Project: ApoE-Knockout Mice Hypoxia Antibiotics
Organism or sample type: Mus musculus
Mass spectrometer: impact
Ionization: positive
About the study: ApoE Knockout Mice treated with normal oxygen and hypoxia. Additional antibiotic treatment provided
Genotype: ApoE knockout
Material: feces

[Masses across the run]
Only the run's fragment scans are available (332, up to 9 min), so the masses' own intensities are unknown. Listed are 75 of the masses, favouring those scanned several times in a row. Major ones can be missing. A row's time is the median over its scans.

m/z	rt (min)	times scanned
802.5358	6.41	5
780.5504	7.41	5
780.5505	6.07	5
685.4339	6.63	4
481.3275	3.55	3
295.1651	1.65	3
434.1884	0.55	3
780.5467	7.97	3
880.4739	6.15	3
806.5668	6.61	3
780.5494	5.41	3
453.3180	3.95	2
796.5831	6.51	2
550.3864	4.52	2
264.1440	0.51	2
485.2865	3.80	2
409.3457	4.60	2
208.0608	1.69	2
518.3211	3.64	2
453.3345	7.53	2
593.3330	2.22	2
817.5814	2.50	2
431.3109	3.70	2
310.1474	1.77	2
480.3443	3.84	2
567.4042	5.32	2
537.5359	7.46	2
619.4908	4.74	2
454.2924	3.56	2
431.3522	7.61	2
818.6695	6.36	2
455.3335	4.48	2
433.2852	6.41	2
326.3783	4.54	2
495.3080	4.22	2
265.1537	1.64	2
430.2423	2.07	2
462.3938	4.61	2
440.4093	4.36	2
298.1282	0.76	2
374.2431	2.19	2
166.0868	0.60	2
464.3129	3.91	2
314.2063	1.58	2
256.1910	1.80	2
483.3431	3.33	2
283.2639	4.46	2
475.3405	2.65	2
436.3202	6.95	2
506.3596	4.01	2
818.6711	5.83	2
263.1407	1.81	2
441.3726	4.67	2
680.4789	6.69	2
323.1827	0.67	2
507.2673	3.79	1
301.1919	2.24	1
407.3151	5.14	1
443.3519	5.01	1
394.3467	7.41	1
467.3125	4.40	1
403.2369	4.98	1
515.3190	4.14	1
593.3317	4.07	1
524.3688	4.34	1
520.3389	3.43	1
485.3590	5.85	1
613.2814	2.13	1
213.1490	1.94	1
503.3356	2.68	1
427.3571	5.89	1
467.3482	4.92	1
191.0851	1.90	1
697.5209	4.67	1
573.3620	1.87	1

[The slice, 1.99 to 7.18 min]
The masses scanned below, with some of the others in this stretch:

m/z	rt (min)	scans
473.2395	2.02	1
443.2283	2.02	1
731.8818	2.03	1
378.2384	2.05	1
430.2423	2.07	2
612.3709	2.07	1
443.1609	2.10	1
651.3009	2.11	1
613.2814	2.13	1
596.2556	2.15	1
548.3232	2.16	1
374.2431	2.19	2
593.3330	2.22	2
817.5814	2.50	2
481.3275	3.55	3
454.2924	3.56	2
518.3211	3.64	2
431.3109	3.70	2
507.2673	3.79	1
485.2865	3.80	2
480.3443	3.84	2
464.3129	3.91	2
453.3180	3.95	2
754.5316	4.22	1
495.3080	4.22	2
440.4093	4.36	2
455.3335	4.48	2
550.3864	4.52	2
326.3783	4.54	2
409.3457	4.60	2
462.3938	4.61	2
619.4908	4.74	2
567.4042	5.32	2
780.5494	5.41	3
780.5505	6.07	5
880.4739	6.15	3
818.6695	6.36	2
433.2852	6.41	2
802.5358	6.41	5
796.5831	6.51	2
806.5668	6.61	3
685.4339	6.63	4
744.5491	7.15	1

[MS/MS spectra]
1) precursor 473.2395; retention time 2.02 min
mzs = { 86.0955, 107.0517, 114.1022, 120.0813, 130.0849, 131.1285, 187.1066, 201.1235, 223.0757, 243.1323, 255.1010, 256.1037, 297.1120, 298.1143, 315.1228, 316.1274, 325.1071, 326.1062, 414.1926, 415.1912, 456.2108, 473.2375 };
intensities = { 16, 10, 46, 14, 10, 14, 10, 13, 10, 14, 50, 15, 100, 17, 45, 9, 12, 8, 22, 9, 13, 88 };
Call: Best ion formula, uncertain: C24H33N4O6+. (p = 0.65).
Peaks: 473.2375: C24H33N4O6+ precursor; 456.2108: C24H30N3O6+; 414.1926: C23H28NO6+; 325.1071: C19H17O5+; 315.1228: C18H19O5+; 297.1120: C18H17O4+; 255.1010: C16H15O3+; 243.1323: C11H19N2O4+; 223.0757: C15H11O2+; 201.1235: C9H17N2O3+; 187.1066: C8H15N2O3+; 131.1285: C5H15N4+; 120.0813: C8H10N+; 114.1022: C5H12N3+; 86.0955: C5H12N+

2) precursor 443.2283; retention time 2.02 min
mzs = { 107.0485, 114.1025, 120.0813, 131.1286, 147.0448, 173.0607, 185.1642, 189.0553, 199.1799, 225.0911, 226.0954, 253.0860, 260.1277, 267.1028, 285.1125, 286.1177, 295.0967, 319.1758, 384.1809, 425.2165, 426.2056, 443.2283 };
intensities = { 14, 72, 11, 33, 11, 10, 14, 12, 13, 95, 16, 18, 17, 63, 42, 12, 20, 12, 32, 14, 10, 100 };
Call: C23H31N4O5+; most likely C23H30N4O5 as [M+H]+. No structure assigned. (p = 0.89).
Peaks: 443.2283: C23H31N4O5+ precursor; 425.2165: C23H29N4O4+; 384.1809: C22H26NO5+; 319.1758: C16H23N4O3+; 295.0967: C18H15O4+; 285.1125: C17H17O4+; 267.1028: C17H15O3+; 260.1277: C15H18NO3+; 253.0860: C16H13O3+; 225.0911: C15H13O2+; 199.1799: C11H23N2O+; 189.0553: C11H9O3+; 185.1642: C10H21N2O+; 147.0448: C9H7O2+; 131.1286: C5H15N4+; 120.0813: C8H10N+; 114.1025: C5H12N3+; 107.0485: C7H7O+

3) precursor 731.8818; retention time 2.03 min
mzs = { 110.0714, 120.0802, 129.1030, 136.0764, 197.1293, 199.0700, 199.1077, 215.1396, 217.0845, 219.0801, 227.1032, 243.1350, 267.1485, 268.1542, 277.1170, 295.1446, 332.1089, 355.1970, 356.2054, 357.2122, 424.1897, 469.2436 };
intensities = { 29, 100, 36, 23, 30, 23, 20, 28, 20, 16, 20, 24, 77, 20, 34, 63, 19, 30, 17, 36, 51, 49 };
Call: Fragments with one fitting formula: 136.0764 C8H10NO+, 129.1030 C6H13N2O+, 120.0802 C8H10N+. Often a marker: 136.0764 (tyrosine immonium), 120.0802 (phenylalanine immonium); isomers are possible.

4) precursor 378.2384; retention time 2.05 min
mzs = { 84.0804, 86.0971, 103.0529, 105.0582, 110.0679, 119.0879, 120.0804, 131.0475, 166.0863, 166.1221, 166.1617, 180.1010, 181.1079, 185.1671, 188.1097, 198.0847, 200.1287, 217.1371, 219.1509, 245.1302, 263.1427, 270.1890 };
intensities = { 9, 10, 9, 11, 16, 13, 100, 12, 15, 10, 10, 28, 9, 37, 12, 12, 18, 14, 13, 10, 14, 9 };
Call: C20H32N3O4+; most likely C20H31N3O4 as [M+H]+. No structure assigned. (p = 0.79).
Structure candidates for C20H31N3O4 [M+H]+, most likely first: Val-Leu-Phe, CC(C)CC(NC(=O)C(N)C(C)C)C(=O)NC(Cc1ccccc1)C(=O)O (0.10); Val-Ile-Phe, CCC(C)C(NC(=O)C(N)C(C)C)C(=O)NC(Cc1ccccc1)C(=O)O (0.06); Leu-Val-Phe, CC(C)CC(N)C(=O)NC(C(=O)NC(Cc1ccccc1)C(=O)O)C(C)C (0.04); Phe-Val-Ile, CCC(C)C(NC(=O)C(NC(=O)C(N)Cc1ccccc1)C(C)C)C(=O)O (0.03); something else (0.77)
Peaks: 263.1427: C19H19O+; 200.1287: C10H18NO3+; 180.1010: C10H14NO2+; 166.1221: C10H16NO+; 166.0863: C9H12NO2+; 131.0475: C7H5N3+•; 120.0804: C8H10N+; 105.0582: C7H7N+•; 86.0971: C5H12N+; 84.0804: C5H10N+

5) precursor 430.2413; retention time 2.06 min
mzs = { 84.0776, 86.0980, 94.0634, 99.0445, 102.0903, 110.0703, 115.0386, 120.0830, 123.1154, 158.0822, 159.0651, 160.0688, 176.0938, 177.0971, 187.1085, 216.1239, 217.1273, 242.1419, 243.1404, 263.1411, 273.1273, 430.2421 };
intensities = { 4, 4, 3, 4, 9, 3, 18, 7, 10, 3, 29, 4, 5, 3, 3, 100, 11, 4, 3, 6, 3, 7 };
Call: Best ion formula, uncertain: C21H36NO8+. This scan alone may not settle the call. (p = 0.54).
Peaks: 430.2421: C21H36NO8+ precursor; 216.1239: C10H18NO4+; 159.0651: C7H11O4+; 115.0386: C5H7O3+; 102.0903: C5H12NO+; 99.0445: C5H7O2+

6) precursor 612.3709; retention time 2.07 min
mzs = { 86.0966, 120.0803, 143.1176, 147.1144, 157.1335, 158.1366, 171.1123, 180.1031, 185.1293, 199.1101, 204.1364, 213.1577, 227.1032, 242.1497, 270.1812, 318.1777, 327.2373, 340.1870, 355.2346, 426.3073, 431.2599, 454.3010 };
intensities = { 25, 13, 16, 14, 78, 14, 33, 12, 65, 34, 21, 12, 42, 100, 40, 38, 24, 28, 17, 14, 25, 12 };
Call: Fragments with one fitting formula: 120.0803 C8H10N+, 86.0966 C5H12N+. Often a marker: 86.0966 (leucine or isoleucine immonium); isomers are possible.

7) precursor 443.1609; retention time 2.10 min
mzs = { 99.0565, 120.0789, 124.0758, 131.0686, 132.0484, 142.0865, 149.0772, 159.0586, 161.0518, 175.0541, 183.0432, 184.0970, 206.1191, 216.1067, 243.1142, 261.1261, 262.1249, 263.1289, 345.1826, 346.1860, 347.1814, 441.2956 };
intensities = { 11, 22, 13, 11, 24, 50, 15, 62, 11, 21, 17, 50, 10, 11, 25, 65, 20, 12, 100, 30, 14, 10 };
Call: Precursor loses H3PO4 to 345.1826. Fragments with one fitting formula: 142.0865 C7H12NO2+, 124.0758 C7H10NO+.

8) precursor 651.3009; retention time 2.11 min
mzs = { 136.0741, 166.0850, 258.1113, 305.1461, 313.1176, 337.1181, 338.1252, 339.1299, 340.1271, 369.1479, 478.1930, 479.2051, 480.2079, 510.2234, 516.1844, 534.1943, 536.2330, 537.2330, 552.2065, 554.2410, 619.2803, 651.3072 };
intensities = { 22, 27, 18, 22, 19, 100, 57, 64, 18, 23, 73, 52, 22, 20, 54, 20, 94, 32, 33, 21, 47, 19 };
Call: Unassigned.

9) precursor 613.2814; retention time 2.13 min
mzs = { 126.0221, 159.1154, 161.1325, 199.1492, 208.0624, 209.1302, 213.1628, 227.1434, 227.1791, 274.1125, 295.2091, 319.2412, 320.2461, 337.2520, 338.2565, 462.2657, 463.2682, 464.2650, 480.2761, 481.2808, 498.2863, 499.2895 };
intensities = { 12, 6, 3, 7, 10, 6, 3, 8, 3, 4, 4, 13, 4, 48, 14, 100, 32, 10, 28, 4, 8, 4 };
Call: [M+NH4]+ of C26H45NO10S2; a weak lead is 3-Sulfocholyltaurine, CC(CCC(=O)NCCS(=O)(=O)O)C1CCC2C3C(O)CC4CC(OS(=O)(=O)O)CCC4(C)C3CC(O)C12C or something close to it. (p = 0.52). Likely class: Steroids and steroid derivatives.
Structure candidates for C26H45NO10S2 [M+NH4]+, most likely first: 3-Sulfocholyltaurine, CC(CCC(=O)NCCS(=O)(=O)O)C1CCC2C3C(O)CC4CC(OS(=O)(=O)O)CCC4(C)C3CC(O)C12C (0.28); CC(CCC(=O)NCCS(=O)(=O)O)C1CCC2C3C(OS(=O)(=O)O)CC4CC(O)CCC4(C)C3CC(O)C12C (0.14); CC(CCC(=O)NCCS(=O)(=O)O)C1CCC2C3C(O)CC4CC(O)CCC4(C)C3CC(OS(=O)(=O)O)C12C (in silico) (0.03); something else (0.55)
Peaks: 227.1434: C16H19O+; 209.1302: C8H21N2O2S+; 208.0624: C7H14NO4S+; 126.0221: C2H8NO3S+

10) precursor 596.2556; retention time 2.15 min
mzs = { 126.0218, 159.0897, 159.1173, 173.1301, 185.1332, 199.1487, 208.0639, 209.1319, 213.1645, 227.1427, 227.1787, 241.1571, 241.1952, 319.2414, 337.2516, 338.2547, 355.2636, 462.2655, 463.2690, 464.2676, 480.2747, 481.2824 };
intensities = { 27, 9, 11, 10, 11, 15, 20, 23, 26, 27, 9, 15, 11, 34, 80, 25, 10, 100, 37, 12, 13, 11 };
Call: Comes out with scan 9, and together they fit one molecule, C26H45NO10S2, as [M+NH4]+ there and [M+H]+ here. [M+H]+ of C26H45NO10S2; a weak lead is 3-Sulfocholyltaurine, CC(CCC(=O)NCCS(=O)(=O)O)C1CCC2C3C(O)CC4CC(OS(=O)(=O)O)CCC4(C)C3CC(O)C12C or something close to it. (p = 0.52). Likely class: Steroids and steroid derivatives.
Structure candidates for C26H45NO10S2 [M+H]+, most likely first: 3-Sulfocholyltaurine, CC(CCC(=O)NCCS(=O)(=O)O)C1CCC2C3C(O)CC4CC(OS(=O)(=O)O)CCC4(C)C3CC(O)C12C (0.40); CC(CCC(=O)NCCS(=O)(=O)O)C1CCC2C3C(OS(=O)(=O)O)CC4CC(O)CCC4(C)C3CC(O)C12C (0.13); CC(CCC(=O)NCCS(=O)(=O)O)C1CCC2C3C(OS(=O)(=O)O)C(O)C4CC(O)CCC4(C)C3CCC12C (0.06); something else (0.41)
Peaks: 481.2824: C23H45O8S+; 337.2516: C24H33O+; 319.2414: C24H31+; 241.1952: C18H25+; 241.1571: C17H21O+; 227.1787: C17H23+; 227.1427: C16H19O+; 213.1645: C16H21+; 209.1319: C16H17+; 208.0639: C7H14NO4S+; 199.1487: C15H19+; 185.1332: C14H17+; 159.1173: C12H15+; 126.0218: C2H8NO3S+

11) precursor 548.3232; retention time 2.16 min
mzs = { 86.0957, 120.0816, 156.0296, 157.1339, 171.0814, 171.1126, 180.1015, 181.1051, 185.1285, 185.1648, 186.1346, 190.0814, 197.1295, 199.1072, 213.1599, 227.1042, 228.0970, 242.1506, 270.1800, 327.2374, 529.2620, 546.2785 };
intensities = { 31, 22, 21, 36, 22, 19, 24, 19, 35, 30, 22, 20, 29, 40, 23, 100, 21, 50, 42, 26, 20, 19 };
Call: Fragments with one fitting formula: 157.1339 C8H17N2O+, 156.0296 C6H6NO4+, 120.0816 C8H10N+, 86.0957 C5H12N+. Often a marker: 120.0816 (phenylalanine immonium), 86.0957 (leucine or isoleucine immonium); isomers are possible.

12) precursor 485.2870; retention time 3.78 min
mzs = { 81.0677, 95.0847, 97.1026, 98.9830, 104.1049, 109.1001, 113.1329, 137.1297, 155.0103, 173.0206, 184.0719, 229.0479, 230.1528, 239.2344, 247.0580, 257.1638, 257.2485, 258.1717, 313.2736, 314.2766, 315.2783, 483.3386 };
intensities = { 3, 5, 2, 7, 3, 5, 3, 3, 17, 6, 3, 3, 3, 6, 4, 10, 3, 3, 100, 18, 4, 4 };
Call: Level 3: C22H45O9P | [M+H]+ | LPG 16:0 or isomer. Class: lysophosphatidylglycerol.
Peaks: 313.2736: C19H37O3+; 257.2485: C16H33O2+; 173.0206: C3H10O6P+; 155.0103: C3H8O5P+; 109.1001: C8H13+

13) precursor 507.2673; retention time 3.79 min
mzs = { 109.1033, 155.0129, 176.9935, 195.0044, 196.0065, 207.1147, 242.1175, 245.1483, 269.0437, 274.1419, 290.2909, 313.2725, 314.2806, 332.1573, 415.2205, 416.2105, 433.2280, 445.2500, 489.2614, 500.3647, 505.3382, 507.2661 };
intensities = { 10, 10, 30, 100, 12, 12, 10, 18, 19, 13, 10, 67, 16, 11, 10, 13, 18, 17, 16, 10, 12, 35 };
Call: Appears at about the same time as scan 12, and together they fit one molecule, C22H45O9P, as [M+H]+ there and [M+Na]+ here. A weak lead: LPG 16:0, C22H45O9P, [M+Na]+. (p = 0.54).
Peaks: 507.2661: C22H45NaO9P+ precursor; 415.2205: C19H37NaO6P+; 313.2725: C19H37O3+

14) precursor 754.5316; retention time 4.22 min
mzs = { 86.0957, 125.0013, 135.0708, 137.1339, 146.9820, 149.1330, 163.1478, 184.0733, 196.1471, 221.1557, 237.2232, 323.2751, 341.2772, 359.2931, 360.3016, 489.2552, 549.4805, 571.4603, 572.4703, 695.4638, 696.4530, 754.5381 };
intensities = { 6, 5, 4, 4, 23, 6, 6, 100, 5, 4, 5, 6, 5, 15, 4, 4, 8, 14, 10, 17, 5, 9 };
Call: Fragments with one fitting formula: 163.1478 C12H19+, 149.1330 C11H17+, 86.0957 C5H12N+.

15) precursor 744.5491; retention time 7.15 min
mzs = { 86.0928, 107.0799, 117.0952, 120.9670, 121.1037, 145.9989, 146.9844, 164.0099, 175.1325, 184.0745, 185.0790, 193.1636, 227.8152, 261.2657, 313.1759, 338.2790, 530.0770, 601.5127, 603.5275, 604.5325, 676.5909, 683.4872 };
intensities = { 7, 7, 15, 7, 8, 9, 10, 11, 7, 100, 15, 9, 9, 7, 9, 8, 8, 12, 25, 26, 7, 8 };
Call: Best ion formula, uncertain: C41H79NO8P+. (p = 0.76). Likely class: Glycerophospholipids.
Peaks: 338.2790: C17H41NO3P+; 313.1759: C13H30O6P+; 175.1325: C9H19O3+; 164.0099: C4H7NO4P+; 146.9844: C4H4O4P+; 145.9989: C4H5NO3P+

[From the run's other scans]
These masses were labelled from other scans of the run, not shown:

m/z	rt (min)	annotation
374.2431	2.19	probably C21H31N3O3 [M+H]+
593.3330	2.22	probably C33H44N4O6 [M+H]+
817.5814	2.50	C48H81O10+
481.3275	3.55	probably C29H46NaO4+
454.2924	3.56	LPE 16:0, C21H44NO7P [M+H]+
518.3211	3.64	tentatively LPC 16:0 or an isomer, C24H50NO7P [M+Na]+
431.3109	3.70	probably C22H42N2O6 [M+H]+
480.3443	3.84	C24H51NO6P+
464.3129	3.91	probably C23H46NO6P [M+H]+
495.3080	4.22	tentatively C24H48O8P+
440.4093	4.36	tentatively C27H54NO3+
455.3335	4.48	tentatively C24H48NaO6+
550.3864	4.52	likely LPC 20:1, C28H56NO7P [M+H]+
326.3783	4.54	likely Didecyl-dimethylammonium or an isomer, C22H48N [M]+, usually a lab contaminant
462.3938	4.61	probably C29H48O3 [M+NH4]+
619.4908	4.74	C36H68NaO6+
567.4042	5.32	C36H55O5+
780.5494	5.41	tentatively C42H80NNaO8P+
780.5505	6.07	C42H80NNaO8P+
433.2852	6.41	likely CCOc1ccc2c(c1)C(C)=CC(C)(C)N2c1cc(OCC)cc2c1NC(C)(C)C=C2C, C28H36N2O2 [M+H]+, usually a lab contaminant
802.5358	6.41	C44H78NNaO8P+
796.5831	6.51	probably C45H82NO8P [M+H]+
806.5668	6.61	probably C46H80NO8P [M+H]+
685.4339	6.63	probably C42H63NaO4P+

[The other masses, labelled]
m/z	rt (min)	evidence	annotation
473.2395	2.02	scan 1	tentatively C24H33N4O6+
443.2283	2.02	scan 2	probably C23H30N4O5 [M+H]+
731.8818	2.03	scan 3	no label
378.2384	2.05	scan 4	probably C20H31N3O4 [M+H]+
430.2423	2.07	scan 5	tentatively C21H36NO8+
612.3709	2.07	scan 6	no label
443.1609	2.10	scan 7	no label
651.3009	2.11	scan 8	no label
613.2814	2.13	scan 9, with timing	probably [M+NH4]+ of the molecule that gives 596.2556 (tentatively 3-Sulfocholyltaurine or an isomer)
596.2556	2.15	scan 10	tentatively 3-Sulfocholyltaurine or an isomer, C26H45NO10S2 [M+H]+
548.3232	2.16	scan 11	no label
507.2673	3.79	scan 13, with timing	probably [M+Na]+ of the molecule that gives 485.2865 (tentatively LPG 16:0 or an isomer)
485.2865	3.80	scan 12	tentatively LPG 16:0 or an isomer, C22H45O9P [M+H]+
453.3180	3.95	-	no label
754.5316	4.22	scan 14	no label
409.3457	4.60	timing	probably [M+H-2H2O]+ of the molecule that gives 462.3938 (C29H48O3)
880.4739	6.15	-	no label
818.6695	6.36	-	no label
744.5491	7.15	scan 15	tentatively C41H79NO8P+

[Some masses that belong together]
- At 2.15 min, 2 masses probably come from one molecule, tentatively 3-Sulfocholyltaurine or an isomer (C26H45NO10S2): 596.2556 [M+H]+ and 613.2814 [M+NH4]+.
- At 3.80 min, 2 masses probably come from one molecule, tentatively LPG 16:0 or an isomer (C22H45O9P): 485.2865 [M+H]+ and 507.2673 [M+Na]+.
- At 4.61 min, 2 masses probably come from one molecule, C29H48O3: 462.3938 [M+NH4]+ and 409.3457 [M+H-2H2O]+.